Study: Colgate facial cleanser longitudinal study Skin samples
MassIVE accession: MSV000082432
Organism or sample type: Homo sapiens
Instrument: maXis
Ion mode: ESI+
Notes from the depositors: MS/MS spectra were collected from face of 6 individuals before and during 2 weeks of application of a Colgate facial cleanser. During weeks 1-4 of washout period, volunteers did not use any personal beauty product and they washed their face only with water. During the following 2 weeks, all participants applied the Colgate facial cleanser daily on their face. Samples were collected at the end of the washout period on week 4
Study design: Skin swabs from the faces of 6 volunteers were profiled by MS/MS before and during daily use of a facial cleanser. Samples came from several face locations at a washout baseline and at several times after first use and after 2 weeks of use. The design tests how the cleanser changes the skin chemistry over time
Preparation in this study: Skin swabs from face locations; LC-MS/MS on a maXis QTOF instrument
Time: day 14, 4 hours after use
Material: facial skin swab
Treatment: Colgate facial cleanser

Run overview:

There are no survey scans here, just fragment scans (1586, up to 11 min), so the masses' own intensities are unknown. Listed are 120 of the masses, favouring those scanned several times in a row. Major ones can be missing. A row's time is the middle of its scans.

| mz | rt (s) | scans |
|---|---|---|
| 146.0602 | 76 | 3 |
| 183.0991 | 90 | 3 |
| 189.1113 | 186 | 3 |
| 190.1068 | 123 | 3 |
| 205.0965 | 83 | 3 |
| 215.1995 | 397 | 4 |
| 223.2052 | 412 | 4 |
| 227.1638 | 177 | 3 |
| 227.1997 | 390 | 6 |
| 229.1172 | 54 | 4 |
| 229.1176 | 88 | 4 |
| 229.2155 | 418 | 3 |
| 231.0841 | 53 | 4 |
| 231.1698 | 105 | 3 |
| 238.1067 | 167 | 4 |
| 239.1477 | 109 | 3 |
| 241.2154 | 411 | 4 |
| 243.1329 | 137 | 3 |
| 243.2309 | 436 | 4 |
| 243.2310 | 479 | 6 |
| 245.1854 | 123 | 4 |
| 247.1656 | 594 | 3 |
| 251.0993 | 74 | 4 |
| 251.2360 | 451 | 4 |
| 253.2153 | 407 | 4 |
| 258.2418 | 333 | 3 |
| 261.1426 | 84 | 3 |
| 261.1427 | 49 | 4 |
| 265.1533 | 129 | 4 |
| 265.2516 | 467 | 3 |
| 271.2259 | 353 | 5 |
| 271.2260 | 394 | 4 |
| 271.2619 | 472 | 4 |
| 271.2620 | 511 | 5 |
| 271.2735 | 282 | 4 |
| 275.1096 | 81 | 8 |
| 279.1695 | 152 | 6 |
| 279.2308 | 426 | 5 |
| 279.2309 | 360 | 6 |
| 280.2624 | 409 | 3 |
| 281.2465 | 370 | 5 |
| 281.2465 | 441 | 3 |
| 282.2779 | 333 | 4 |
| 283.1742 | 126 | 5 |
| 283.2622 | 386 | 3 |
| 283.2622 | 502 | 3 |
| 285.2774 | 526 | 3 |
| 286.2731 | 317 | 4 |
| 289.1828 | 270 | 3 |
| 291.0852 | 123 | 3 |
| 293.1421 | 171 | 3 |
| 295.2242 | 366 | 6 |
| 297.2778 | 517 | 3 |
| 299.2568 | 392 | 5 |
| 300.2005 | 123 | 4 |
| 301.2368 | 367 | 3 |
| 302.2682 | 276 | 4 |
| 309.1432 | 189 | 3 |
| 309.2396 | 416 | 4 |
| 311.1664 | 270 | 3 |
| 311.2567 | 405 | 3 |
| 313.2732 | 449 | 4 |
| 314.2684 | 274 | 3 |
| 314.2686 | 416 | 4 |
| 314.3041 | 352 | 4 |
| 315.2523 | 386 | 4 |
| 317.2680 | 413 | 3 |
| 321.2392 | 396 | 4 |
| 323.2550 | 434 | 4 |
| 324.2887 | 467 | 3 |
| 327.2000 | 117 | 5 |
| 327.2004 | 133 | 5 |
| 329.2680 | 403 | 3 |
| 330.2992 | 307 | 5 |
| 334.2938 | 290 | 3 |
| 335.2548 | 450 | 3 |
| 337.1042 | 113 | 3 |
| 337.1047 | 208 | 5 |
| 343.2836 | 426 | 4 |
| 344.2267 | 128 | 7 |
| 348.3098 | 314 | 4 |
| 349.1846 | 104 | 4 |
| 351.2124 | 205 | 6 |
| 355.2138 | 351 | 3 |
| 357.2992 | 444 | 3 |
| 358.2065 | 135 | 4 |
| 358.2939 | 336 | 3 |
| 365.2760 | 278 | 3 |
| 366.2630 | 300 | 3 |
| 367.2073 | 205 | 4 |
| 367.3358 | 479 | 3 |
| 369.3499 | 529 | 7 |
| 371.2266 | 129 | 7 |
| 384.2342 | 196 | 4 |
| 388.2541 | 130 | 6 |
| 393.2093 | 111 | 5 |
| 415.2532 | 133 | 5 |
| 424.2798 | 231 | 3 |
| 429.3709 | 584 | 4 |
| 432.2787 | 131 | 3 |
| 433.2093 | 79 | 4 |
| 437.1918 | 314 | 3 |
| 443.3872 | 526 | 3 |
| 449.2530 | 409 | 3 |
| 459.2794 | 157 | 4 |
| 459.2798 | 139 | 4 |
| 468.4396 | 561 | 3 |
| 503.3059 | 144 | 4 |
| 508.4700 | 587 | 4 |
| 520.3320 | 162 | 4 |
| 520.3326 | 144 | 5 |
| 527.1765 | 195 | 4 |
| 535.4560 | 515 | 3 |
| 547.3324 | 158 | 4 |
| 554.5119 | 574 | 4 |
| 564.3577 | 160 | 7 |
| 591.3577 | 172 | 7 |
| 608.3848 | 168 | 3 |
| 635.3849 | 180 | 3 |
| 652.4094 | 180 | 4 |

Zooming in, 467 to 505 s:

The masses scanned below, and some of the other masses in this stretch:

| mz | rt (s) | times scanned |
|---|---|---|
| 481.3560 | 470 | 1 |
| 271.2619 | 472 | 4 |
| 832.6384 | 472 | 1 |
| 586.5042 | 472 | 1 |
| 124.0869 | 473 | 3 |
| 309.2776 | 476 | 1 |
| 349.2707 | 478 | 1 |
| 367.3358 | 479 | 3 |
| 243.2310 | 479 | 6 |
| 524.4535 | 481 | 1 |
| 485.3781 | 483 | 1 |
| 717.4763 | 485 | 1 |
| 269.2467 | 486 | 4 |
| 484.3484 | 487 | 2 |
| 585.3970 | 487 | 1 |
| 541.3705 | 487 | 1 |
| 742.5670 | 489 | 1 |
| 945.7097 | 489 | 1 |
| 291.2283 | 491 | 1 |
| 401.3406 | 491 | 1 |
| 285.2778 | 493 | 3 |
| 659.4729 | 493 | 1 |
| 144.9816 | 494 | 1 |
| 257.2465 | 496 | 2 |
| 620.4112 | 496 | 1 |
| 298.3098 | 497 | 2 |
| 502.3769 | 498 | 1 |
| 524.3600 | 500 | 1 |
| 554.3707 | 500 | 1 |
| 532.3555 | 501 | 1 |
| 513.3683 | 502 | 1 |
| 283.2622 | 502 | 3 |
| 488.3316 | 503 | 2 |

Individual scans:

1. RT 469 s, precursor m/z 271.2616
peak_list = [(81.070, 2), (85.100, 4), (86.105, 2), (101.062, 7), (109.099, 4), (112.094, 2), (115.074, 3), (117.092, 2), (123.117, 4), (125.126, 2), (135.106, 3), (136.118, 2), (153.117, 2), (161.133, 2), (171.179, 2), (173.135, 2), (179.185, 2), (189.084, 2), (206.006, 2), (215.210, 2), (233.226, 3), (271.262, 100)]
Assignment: Tentative composition C17H35O2+.

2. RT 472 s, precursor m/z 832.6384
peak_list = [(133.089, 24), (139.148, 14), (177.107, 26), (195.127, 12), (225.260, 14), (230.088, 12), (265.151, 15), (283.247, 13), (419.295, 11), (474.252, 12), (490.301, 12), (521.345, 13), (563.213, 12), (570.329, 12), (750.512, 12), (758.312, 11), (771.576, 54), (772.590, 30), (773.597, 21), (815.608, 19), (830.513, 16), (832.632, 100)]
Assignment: Tentative composition C42H90NO14+. A better scan would help confirm this.

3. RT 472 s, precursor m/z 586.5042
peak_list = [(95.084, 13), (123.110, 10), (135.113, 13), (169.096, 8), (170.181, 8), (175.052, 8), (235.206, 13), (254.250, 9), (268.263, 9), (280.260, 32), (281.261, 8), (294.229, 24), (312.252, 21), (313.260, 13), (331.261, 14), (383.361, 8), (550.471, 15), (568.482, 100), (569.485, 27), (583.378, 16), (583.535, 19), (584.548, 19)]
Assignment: Tentative composition C34H68NO6+. Much of the strong signal is not assigned to this ion.

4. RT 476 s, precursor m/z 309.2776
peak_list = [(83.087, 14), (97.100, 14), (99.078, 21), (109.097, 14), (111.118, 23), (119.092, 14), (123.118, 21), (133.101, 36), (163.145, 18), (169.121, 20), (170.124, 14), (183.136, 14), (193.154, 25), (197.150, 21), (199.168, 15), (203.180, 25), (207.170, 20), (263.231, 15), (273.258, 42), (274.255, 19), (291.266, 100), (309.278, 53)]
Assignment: The ion is C20H37O2+.

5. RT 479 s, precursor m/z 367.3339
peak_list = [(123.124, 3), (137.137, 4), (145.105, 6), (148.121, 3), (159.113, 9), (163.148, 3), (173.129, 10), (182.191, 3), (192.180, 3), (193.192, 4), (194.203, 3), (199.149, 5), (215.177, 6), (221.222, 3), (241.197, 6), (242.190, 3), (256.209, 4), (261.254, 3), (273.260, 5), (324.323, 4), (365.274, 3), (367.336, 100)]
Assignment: The ion is C27H43+. A better scan would help confirm this.

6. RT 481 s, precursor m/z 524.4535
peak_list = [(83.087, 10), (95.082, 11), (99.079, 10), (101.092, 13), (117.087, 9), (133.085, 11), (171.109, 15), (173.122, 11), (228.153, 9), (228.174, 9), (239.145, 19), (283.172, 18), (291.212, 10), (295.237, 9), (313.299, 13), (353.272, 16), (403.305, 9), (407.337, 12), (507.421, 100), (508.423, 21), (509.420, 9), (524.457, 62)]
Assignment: Low-mass fragments fit 83.087 C6H11+. No confident formula. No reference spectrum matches.

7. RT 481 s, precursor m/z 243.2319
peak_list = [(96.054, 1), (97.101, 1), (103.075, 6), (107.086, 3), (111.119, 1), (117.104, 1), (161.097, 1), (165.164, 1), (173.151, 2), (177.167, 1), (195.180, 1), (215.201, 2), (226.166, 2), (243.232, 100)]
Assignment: Likely formula C15H30O2 ([M+H]+, ion C15H31O2+).
Peaks:
  97.101: C7H13+ (loss of C8H18O2)
  103.075: C5H11O2+ (loss of C10H20)
  107.086: C8H11+
  165.164: C12H21+
  215.201: C13H27O2+ (loss of C2H4)
  243.232: C15H31O2+ (precursor)
Possible structures for C15H30O2 [M+H]+ (probability):
  Methyl tetradecanoate, CCCCCCCCCCCCCC(=O)OC 32%
  Ethyl tridecanoate, CCCCCCCCCCCCC(=O)OCC 8%
  Tridecyl acetate, CCCCCCCCCCCCCOC(C)=O 4%
  none of these 56%

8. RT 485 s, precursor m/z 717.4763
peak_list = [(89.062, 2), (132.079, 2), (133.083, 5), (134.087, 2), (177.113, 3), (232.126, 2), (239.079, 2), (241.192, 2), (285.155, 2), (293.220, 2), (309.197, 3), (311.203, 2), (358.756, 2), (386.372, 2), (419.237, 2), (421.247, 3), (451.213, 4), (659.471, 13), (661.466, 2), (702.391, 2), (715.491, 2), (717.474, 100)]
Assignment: Tentative composition C36H70NaO12+. This spectrum alone may not be enough to confirm it.

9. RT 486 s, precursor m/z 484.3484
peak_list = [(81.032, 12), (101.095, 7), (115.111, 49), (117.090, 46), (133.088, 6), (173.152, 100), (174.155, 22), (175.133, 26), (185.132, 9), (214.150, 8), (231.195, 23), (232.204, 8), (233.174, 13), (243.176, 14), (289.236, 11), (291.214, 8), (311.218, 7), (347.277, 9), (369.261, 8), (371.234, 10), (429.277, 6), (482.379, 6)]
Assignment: Likely formula C23H46O9 ([M+NH4]+, ion C23H50NO9+). A better scan would help confirm this.
Peaks:
  81.032: C5H5O+
  101.095: C6H13O+
  115.111: C7H15O+
  117.090: C6H13O2+
  173.152: C10H21O2+
  175.133: C9H19O3+
  185.132: C14H17+
  231.195: C13H27O3+
  232.204: C16H26N+
  233.174: C12H25O4+
  289.236: C16H33O4+ (loss of C7H17NO5)
  291.214: C15H31O5+ (loss of C8H19NO4)
  347.277: C19H39O5+ (loss of C4H11NO4)
  369.261: C21H37O5+

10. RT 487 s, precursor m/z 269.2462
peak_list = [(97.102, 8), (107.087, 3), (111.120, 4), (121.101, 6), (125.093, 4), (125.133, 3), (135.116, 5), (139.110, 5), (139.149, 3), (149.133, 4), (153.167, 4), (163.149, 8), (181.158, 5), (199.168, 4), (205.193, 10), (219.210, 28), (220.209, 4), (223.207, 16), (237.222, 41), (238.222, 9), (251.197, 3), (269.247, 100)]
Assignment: A weak lead: FA 16:1 methyl ester, C17H32O2, [M+H]+.
Peaks:
  97.102: C7H13+ (loss of C10H20O2)
  121.101: C9H13+
  125.133: C9H17+ (loss of C8H16O2)
  135.116: C10H15+
  181.158: C12H21O+ (loss of C5H12O)
  199.168: C12H23O2+ (loss of C5H10)
  205.193: C15H25+
  219.210: C16H27+
  237.222: C16H29O+ (loss of CH4O)
  269.247: C17H33O2+ (precursor)

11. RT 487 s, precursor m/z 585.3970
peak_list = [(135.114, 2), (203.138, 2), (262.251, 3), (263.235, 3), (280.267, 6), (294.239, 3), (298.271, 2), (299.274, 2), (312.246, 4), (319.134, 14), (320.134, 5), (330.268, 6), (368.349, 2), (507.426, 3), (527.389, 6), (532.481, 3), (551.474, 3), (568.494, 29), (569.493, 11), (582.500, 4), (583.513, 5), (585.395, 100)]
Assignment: The ion is C30H58NaO9+. A better scan would help confirm this.

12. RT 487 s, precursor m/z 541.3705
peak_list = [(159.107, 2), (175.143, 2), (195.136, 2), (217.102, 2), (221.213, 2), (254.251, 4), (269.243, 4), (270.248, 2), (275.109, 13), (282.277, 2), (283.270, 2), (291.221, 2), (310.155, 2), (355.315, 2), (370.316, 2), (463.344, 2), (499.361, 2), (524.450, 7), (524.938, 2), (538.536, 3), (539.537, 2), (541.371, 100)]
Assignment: Tentative composition C28H54NaO8+. A better scan would help confirm this.

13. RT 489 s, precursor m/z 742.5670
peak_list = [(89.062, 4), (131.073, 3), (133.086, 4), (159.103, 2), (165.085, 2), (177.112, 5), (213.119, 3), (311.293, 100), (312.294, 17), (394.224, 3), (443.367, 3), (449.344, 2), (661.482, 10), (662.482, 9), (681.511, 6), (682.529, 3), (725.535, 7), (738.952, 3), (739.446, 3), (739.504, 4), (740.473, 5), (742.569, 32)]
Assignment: [M+NH4]+ of C38H76O12; a weak lead is CCCCCCCCCCCCCCCCCC(=O)OCCOCCOCCOCCOCCOCCOCCOCCOCCOCCO or something close to it.
Peaks:
  177.112: C8H17O4+
  311.293: C20H39O2+
  661.482: C36H69O10+
  662.482: C35H68NO10+
  681.511: C36H73O11+ (loss of C2H7NO)
  725.535: C38H77O12+ (loss of NH3)
  742.569: C38H80NO12+ (precursor)

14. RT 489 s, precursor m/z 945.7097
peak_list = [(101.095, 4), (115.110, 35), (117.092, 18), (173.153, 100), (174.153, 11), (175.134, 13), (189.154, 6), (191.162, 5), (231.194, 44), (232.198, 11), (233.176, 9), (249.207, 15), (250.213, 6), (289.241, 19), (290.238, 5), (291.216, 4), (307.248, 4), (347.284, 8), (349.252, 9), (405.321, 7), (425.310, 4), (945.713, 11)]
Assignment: Tentative composition C49H101O16+.
Peaks:
  115.110: C7H15O+
  117.092: C6H13O2+
  173.153: C10H21O2+
  191.162: C10H23O3+
  231.194: C13H27O3+
  233.176: C12H25O4+
  249.207: C13H29O4+
  291.216: C15H31O5+
  349.252: C25H33O+
  405.321: C22H45O6+
  945.713: C49H101O16+ (precursor)
Possible structures for C49H100O16 [M+H]+ (probability):
  CCCCOC(C)COC(C)COC(C)COC(C)COC(C)COC(C)COC(C)COC(C)COC(C)COC(C)COC(C)COC(C)COC(C)COC(C)COC(C)CO 11%
  CCCCOCC(C)OCC(C)OCC(C)OCC(C)OCC(C)OCC(C)OCC(C)OCC(C)OCC(C)OCC(C)OCC(C)OCC(C)OCC(C)OCC(C)OCC(C)O (in silico) 7%
  CC(C)COC(C)COC(C)COC(C)COC(C)COC(C)COC(C)COC(C)COC(C)COC(C)COC(C)COC(C)COC(C)COC(C)COC(C)COC(C)CO 6%
  none of these 76%

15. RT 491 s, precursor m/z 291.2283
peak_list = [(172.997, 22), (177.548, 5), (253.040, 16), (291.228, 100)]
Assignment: Tentative composition C17H32NaO2+. This ion alone may not settle the call.

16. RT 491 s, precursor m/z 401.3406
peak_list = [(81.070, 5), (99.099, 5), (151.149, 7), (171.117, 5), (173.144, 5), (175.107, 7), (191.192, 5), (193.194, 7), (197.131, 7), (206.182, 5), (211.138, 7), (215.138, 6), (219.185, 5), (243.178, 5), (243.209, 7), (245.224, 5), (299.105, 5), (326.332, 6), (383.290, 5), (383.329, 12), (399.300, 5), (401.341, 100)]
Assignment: The ion is C27H45O2+.

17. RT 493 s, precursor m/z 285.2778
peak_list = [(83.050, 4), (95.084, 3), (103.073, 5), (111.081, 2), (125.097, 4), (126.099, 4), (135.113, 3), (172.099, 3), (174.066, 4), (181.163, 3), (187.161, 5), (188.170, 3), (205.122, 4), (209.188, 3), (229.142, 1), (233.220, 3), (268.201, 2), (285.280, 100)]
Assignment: The ion is C18H37O2+. A better scan would help confirm this.

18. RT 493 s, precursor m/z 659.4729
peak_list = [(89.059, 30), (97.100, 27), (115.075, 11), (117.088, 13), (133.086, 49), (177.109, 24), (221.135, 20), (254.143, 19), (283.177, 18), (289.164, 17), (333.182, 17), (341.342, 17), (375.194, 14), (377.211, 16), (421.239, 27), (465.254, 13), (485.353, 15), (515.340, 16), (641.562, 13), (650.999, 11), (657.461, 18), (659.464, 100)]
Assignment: Tentative composition C34H68NaO10+. This ion alone may not settle the call.

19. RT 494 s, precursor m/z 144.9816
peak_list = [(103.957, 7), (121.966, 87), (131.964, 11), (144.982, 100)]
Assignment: Likely inorganic or metal-containing ion.

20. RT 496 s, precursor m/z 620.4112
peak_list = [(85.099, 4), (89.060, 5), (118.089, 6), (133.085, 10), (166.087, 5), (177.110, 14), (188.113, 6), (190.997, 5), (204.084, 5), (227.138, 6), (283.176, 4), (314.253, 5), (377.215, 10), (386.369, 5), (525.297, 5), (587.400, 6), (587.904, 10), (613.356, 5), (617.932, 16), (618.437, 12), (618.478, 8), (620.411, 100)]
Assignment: Low-mass fragments fit 89.060 C4H9O2+. Commonly read as 89.060 (polyethylene glycol unit), though other structures fit. No confident formula. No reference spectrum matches.

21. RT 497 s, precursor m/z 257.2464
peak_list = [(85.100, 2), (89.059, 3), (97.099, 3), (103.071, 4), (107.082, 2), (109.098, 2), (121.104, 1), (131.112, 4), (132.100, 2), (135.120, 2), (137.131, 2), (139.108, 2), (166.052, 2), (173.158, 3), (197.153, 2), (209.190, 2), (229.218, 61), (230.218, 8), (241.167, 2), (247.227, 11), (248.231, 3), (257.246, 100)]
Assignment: The ion is C16H33O2+. A better scan would help confirm this.

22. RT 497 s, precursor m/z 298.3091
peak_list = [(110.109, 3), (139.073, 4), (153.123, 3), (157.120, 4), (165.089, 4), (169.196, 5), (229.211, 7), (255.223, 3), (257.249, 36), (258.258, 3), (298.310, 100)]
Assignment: Tentative composition C19H40NO+.

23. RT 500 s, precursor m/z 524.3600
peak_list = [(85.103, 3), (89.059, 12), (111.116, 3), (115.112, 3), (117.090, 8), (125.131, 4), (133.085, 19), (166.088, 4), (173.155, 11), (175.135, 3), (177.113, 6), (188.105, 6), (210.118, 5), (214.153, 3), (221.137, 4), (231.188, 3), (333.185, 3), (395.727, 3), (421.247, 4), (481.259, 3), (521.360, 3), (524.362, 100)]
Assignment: Low-mass fragments fit 125.131 C9H17+, 111.116 C8H15+, 89.059 C4H9O2+. Commonly read as 89.059 (polyethylene glycol unit), though other structures fit. No confident formula. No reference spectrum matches.

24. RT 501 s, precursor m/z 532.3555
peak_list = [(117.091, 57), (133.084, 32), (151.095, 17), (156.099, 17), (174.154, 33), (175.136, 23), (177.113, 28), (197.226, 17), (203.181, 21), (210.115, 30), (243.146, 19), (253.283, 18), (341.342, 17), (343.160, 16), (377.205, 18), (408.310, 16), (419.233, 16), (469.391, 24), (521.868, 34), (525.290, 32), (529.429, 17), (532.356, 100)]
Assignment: Low-mass fragments fit 117.091 C6H13O2+. No confident formula. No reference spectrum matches.

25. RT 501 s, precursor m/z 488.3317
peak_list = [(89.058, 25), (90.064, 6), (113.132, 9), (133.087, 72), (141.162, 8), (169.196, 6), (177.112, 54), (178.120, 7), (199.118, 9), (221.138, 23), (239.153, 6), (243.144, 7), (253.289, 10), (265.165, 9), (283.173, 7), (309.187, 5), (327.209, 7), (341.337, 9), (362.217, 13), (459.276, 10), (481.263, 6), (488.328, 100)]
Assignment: Low-mass fragments fit 169.196 C12H25+, 141.162 C10H21+, 113.132 C8H17+, 89.058 C4H9O2+. Commonly read as 89.058 (polyethylene glycol unit), though other structures fit. No confident formula. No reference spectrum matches.

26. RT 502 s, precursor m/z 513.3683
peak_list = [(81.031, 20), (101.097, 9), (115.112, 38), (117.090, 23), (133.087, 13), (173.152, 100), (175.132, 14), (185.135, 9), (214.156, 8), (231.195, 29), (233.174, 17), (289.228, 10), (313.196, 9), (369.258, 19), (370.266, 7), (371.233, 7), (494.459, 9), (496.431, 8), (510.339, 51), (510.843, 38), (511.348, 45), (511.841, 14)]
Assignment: Low-mass fragments fit 101.097 C6H13O+. No confident formula. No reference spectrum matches.

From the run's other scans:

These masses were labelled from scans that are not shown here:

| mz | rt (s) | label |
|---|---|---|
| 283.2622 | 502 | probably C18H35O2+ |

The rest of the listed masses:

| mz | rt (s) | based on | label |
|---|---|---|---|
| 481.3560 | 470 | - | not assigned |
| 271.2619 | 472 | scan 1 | tentatively C17H35O2+ |
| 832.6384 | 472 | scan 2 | tentatively C42H90NO14+ |
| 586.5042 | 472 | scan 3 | tentatively C34H68NO6+ (the spectrum may be mixed) |
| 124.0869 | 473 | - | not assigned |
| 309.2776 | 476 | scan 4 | probably C20H37O2+ |
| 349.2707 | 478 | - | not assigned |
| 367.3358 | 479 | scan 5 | probably C27H43+ |
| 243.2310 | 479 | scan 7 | probably C15H30O2 [M+H]+ |
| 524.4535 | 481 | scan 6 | not assigned |
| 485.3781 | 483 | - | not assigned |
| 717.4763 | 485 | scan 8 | tentatively C36H70NaO12+ |
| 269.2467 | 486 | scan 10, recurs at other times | tentatively FA 16:1 methyl ester, C17H32O2 [M+H]+ (perhaps background, or a peak's tail) |
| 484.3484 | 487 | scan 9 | probably C23H46O9 [M+NH4]+ |
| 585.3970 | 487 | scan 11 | probably C30H58NaO9+ |
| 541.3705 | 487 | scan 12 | tentatively C28H54NaO8+ |
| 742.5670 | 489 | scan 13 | tentatively CCCCCCCCCCCCCCCCCC(=O)OCCOCCOCCOCCOCCOCCOCCOCCOCCOCCO or an isomer, C38H76O12 [M+NH4]+, usually a lab contaminant |
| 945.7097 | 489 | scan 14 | tentatively C49H101O16+ |
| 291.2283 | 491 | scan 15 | tentatively C17H32NaO2+ |
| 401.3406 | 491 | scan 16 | probably C27H45O2+ |
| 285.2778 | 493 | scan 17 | probably C18H37O2+ |
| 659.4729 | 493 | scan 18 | tentatively C34H68NaO10+ |
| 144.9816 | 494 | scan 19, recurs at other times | probably an inorganic or metal-containing ion (perhaps background, or a peak's tail) |
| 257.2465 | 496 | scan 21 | probably C16H33O2+ |
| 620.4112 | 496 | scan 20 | not assigned |
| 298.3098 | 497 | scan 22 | tentatively C19H40NO+ |
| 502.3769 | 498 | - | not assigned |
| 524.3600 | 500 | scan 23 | not assigned |
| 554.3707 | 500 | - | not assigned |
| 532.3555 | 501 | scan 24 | not assigned |
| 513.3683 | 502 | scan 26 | not assigned |
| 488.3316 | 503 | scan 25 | not assigned |